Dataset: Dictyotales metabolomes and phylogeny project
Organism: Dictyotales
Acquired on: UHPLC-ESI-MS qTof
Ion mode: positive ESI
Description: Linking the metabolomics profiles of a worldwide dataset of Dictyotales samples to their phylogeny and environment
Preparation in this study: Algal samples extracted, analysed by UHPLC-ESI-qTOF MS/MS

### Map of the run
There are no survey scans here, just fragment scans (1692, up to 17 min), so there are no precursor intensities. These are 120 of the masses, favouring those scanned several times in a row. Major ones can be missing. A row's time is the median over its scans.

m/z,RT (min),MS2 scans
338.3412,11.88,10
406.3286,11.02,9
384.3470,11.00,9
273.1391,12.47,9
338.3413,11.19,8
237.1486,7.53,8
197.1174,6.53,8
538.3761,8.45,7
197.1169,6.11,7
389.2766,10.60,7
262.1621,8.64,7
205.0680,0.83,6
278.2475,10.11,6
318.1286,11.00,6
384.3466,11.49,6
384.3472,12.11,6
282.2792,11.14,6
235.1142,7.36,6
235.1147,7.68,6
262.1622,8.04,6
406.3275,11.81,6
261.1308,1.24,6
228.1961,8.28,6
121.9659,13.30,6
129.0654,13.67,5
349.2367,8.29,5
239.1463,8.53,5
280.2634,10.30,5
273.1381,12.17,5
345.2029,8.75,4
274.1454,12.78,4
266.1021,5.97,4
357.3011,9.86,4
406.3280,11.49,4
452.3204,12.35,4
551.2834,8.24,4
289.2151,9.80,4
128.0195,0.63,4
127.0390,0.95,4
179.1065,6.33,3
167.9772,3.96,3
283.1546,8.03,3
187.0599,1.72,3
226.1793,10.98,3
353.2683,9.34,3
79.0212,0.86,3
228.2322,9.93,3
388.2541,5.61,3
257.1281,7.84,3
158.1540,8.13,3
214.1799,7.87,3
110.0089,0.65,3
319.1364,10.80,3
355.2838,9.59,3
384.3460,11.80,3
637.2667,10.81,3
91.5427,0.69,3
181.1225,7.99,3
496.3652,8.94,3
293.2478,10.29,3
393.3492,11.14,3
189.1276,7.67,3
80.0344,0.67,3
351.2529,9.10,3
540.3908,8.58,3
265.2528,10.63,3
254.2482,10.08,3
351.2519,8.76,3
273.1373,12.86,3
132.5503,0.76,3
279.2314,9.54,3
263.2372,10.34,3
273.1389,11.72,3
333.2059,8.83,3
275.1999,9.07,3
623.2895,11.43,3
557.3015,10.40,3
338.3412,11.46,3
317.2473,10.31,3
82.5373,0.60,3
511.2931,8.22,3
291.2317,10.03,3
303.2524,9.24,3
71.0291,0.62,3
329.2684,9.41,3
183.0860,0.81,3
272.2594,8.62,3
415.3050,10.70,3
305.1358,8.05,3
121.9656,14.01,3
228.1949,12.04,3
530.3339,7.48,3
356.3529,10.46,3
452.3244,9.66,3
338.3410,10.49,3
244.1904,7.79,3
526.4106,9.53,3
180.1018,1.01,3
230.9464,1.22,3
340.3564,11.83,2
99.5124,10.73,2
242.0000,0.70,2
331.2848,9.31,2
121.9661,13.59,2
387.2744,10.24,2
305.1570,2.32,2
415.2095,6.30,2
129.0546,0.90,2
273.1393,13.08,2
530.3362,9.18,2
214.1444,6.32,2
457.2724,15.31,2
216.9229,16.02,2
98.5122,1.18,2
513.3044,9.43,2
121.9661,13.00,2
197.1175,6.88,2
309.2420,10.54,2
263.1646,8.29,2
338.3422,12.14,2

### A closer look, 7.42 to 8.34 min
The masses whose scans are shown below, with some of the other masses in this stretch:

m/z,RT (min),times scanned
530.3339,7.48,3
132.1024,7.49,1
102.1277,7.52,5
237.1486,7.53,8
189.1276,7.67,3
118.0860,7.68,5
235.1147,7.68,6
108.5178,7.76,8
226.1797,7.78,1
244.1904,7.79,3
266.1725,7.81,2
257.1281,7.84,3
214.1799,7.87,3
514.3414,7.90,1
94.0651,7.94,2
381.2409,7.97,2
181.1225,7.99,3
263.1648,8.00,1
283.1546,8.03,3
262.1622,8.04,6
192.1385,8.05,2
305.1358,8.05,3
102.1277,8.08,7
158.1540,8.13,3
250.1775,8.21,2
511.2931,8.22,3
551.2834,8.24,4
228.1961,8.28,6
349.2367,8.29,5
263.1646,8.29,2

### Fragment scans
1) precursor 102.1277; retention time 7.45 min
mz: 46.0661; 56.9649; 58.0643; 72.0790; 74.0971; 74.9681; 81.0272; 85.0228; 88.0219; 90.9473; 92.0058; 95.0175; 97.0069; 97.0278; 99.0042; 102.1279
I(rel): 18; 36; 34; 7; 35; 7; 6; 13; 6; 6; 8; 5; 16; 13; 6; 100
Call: The ion is C6H16N+.

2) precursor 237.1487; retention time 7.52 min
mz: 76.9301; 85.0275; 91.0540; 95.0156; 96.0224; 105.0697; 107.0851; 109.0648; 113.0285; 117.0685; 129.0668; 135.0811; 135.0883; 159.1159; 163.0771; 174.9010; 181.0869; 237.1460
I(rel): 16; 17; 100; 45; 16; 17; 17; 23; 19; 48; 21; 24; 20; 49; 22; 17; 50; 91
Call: The ion is C14H21O3+. A better scan would help confirm this.

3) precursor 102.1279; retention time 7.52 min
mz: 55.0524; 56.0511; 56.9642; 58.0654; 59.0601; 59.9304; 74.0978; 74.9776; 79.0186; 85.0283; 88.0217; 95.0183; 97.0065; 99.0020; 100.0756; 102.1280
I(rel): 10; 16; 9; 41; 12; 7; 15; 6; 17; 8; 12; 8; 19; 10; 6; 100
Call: The ion is C6H16N+. A better scan would help confirm this.

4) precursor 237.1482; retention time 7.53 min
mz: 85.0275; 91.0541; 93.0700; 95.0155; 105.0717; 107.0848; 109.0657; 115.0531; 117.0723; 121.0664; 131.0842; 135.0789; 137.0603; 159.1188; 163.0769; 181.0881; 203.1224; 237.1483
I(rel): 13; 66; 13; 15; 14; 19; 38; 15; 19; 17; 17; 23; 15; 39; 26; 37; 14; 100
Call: The ion is C14H21O3+. A better scan would help confirm this.

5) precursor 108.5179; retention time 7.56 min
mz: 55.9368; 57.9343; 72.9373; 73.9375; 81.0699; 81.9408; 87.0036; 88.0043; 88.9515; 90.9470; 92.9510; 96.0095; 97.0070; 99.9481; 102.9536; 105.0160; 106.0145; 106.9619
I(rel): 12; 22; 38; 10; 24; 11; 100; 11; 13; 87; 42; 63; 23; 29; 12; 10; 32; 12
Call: No formula scored well. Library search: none.

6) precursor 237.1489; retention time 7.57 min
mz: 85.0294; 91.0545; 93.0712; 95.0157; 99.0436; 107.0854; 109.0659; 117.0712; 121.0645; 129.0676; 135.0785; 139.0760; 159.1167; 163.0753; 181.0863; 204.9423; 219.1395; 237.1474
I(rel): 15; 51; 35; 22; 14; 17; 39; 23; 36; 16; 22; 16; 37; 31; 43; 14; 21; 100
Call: Likely formula C14H20O3 ([M+H]+, ion C14H21O3+).

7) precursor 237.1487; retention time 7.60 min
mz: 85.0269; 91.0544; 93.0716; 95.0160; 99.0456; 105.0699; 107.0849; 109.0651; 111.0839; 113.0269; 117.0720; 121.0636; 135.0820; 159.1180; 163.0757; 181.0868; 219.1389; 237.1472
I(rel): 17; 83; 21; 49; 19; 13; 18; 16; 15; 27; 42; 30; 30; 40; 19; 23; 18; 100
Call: The ion is C14H21O3+. A better scan would help confirm this.

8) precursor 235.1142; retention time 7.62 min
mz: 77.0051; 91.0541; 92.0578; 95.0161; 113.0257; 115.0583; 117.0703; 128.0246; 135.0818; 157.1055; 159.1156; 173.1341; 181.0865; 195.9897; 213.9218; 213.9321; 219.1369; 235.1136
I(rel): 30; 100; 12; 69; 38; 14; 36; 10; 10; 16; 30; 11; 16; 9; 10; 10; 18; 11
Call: By mass alone: 117.0703 C9H9+, 91.0541 C7H7+. No formula scored well. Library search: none.

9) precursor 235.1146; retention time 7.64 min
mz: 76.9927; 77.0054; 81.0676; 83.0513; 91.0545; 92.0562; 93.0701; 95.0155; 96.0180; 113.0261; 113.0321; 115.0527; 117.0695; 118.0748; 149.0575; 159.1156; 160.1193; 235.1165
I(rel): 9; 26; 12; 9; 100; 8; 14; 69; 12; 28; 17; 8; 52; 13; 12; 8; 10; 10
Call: By mass alone: 117.0695 C9H9+, 93.0701 C7H9+, 91.0545 C7H7+. No formula scored well. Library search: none.

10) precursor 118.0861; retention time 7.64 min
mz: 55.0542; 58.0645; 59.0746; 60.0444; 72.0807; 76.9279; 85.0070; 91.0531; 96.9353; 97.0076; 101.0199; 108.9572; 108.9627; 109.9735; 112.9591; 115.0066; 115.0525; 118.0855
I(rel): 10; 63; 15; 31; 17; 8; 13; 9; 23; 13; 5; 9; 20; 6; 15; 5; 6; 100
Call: The ion is C5H12NO2+.

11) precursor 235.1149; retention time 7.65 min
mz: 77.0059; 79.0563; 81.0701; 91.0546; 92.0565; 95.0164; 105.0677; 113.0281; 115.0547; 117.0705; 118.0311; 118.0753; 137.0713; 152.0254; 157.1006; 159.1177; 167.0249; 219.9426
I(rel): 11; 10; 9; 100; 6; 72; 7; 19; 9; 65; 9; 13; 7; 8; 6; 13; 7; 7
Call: By mass alone: 157.1006 C12H13+, 117.0705 C9H9+, 115.0547 C9H7+, 91.0546 C7H7+, 81.0701 C6H9+. No formula scored well. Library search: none.

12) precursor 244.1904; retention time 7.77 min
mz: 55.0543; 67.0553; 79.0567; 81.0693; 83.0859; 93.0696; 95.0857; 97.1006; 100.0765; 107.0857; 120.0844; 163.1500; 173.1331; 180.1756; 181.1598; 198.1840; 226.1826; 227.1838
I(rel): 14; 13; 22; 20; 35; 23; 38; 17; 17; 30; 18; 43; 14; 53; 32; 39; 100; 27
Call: Likely formula C13H25NO3 ([M+H]+, ion C13H26NO3+).

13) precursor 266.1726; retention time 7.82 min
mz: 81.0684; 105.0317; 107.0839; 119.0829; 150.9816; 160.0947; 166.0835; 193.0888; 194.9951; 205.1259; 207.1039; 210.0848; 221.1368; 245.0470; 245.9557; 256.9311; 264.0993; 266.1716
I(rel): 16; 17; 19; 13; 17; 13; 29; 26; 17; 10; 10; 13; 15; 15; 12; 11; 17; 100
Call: Elutes with scan 12, and the two masses fit one molecule, C13H25NO3, as [M+H]+ there and [M+Na]+ here. The ion is then C13H25NNaO3+.

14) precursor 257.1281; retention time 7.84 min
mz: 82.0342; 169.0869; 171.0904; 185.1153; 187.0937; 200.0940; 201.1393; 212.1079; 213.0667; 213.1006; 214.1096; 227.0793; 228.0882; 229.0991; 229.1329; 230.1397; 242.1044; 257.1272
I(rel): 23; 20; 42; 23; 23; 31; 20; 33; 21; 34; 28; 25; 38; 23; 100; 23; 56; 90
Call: Ion formula probably C15H17N2O2+.

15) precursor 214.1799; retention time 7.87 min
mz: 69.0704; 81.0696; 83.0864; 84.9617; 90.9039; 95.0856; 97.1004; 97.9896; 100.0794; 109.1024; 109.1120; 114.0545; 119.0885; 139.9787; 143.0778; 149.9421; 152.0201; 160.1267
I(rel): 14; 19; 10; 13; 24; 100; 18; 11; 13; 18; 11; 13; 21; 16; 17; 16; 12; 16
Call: The ion is C12H24NO2+.

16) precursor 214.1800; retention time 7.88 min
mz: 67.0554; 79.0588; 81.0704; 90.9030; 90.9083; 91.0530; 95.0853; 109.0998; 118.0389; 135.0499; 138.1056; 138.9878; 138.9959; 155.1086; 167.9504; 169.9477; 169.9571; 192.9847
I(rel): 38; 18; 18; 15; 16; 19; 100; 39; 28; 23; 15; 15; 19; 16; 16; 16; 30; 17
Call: The ion is C12H24NO2+. Some main peaks are unassigned, so the spectrum may be mixed.

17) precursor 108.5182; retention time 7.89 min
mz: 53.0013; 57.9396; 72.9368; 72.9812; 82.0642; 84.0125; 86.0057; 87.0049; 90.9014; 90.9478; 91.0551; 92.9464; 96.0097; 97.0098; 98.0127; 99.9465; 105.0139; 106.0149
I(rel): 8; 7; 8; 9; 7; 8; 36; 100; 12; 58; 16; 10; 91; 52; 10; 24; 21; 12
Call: No formula scored well. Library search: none.

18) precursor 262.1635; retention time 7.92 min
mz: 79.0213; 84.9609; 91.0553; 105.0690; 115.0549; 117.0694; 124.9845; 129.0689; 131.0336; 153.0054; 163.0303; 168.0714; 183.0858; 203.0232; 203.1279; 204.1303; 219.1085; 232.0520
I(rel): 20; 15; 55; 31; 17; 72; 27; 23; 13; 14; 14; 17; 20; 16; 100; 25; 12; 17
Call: By mass alone: 117.0694 C9H9+, 115.0549 C9H7+, 105.0690 C8H9+. No formula scored well. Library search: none.

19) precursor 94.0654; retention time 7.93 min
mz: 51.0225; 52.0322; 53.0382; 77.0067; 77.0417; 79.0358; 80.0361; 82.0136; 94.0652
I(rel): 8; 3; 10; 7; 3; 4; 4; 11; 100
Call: Ion formula probably C6H8N+.

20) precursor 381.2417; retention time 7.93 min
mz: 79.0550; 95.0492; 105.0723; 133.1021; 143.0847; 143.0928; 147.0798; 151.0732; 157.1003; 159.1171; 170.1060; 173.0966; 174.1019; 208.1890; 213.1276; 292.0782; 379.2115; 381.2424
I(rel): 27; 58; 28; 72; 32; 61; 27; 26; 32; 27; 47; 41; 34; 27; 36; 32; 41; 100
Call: Ion formula probably C25H33O3+. Some main peaks are unassigned, so the spectrum may be mixed.

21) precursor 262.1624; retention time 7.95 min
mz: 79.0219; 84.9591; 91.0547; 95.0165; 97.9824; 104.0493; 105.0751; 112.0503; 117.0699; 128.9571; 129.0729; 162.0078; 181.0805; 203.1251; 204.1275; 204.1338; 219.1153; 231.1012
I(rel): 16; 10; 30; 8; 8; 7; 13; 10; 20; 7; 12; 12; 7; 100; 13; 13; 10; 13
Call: By mass alone: 117.0699 C9H9+, 112.0503 C4H6N3O+, 104.0493 C7H6N+, 91.0547 C7H7+. No formula scored well. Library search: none.

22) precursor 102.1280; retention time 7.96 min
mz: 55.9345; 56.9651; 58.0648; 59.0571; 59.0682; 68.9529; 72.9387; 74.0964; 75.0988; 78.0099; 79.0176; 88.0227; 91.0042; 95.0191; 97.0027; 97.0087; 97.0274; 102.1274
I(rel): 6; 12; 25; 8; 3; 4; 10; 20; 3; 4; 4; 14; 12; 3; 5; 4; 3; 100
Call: The ion is C6H16N+. A better scan would help confirm this.

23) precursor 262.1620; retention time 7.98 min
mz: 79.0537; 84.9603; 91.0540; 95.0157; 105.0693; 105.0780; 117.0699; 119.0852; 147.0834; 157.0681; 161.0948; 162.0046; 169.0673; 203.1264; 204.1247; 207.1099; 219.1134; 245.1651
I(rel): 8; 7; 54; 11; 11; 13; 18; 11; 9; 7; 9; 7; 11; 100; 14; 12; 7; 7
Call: By mass alone: 119.0852 C9H11+, 117.0699 C9H9+, 105.0693 C8H9+, 91.0540 C7H7+, 79.0537 C6H7+. No formula scored well. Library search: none.

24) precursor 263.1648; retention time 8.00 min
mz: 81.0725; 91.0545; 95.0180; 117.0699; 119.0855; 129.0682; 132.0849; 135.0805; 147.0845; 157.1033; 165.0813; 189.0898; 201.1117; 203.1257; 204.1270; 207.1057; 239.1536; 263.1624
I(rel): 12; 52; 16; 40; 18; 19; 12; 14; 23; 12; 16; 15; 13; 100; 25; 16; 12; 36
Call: The ion is C16H23O3+. A better scan would help confirm this. Some main peaks are unassigned, so the spectrum may be mixed.

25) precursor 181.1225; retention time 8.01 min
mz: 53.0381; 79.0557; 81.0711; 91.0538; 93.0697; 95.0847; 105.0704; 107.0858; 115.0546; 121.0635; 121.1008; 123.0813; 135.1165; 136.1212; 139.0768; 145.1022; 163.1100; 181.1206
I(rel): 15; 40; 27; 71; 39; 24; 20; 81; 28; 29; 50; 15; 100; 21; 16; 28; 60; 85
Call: Neutral losses: 2 H2O to 145.1022, C3H6 to 139.0768, CH2O2 to 135.1165, C2H4O2 to 121.1008. Formula candidates: C11H17O2+, score 0.89. Under C11H17O2+: assigned ions: 135.1165 C10H15+, 123.0813 C8H11O+, 121.1008 C9H13+, 115.0546 C9H7+, 107.0858 C8H11+, 105.0704 C8H9+, 95.0847 C7H11+, 93.0697 C7H9+, 91.0538 C7H7+, 53.0381 C4H5+. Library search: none.

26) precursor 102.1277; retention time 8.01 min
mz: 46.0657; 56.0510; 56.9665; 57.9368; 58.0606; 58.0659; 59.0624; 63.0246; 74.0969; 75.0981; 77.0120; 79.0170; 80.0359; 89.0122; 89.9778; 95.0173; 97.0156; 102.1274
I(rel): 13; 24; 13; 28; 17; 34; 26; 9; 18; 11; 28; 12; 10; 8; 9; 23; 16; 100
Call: Likely formula C6H15N ([M+H]+, ion C6H16N+). Some main peaks are unassigned, so the spectrum may be mixed.

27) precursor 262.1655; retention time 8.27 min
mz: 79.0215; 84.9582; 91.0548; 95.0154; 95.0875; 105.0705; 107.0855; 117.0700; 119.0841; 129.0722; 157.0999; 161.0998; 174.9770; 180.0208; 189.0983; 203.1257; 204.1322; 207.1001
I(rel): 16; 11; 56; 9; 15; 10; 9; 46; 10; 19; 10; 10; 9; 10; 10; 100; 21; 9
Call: No formula scored well. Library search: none.

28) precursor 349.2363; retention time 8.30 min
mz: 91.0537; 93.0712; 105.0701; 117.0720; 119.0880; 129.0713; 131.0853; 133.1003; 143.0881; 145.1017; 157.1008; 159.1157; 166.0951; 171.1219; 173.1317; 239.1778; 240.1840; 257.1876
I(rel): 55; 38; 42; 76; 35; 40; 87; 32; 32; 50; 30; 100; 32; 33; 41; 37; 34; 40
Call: The ion is C21H33O4+.

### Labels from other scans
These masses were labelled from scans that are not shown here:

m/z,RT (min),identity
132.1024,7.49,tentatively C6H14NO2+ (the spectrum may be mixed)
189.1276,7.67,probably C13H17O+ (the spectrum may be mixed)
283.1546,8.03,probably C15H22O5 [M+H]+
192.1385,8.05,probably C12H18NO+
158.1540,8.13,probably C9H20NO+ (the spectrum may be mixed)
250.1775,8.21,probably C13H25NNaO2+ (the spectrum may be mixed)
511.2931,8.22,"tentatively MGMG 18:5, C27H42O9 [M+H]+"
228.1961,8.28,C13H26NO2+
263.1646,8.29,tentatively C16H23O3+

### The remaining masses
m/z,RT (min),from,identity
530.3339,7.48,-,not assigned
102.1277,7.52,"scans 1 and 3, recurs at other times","probably C6H16N+ (perhaps background, or a peak's tail)"
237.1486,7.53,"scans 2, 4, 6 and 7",probably C14H20O3 [M+H]+
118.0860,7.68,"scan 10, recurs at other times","probably C5H12NO2+ (perhaps background, or a peak's tail)"
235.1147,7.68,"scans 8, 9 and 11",not assigned
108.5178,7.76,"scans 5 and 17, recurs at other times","not assigned (perhaps background, or a peak's tail)"
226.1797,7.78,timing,probably [M+H-H2O]+ of the molecule that gives 244.1904 (C13H25NO3)
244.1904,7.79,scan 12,probably C13H25NO3 [M+H]+
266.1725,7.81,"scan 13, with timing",probably [M+Na]+ of the molecule that gives 244.1904 (C13H25NO3)
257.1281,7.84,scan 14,tentatively C15H17N2O2+
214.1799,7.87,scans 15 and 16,probably C12H24NO2+
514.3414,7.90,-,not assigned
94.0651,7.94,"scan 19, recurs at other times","tentatively C6H8N+ (perhaps background, or a peak's tail)"
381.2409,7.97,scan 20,tentatively C25H33O3+ (the spectrum may be mixed)
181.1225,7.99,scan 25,not assigned
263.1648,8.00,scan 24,probably C16H23O3+ (the spectrum may be mixed)
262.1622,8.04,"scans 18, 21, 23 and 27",not assigned
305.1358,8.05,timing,probably [M+Na]+ of the molecule that gives 283.1546 (C15H22O5)
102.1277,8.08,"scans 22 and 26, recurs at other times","probably C6H15N [M+H]+ (the spectrum may be mixed) (perhaps background, or a peak's tail)"
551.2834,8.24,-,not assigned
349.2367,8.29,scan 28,probably C21H33O4+

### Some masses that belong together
- At 7.79 min, 3 masses probably come from one molecule, C13H25NO3: 244.1904 [M+H]+, 266.1725 [M+Na]+ and 226.1797 [M+H-H2O]+.
- At 8.03 min, 2 masses probably come from one molecule, C15H22O5: 283.1546 [M+H]+ and 305.1358 [M+Na]+.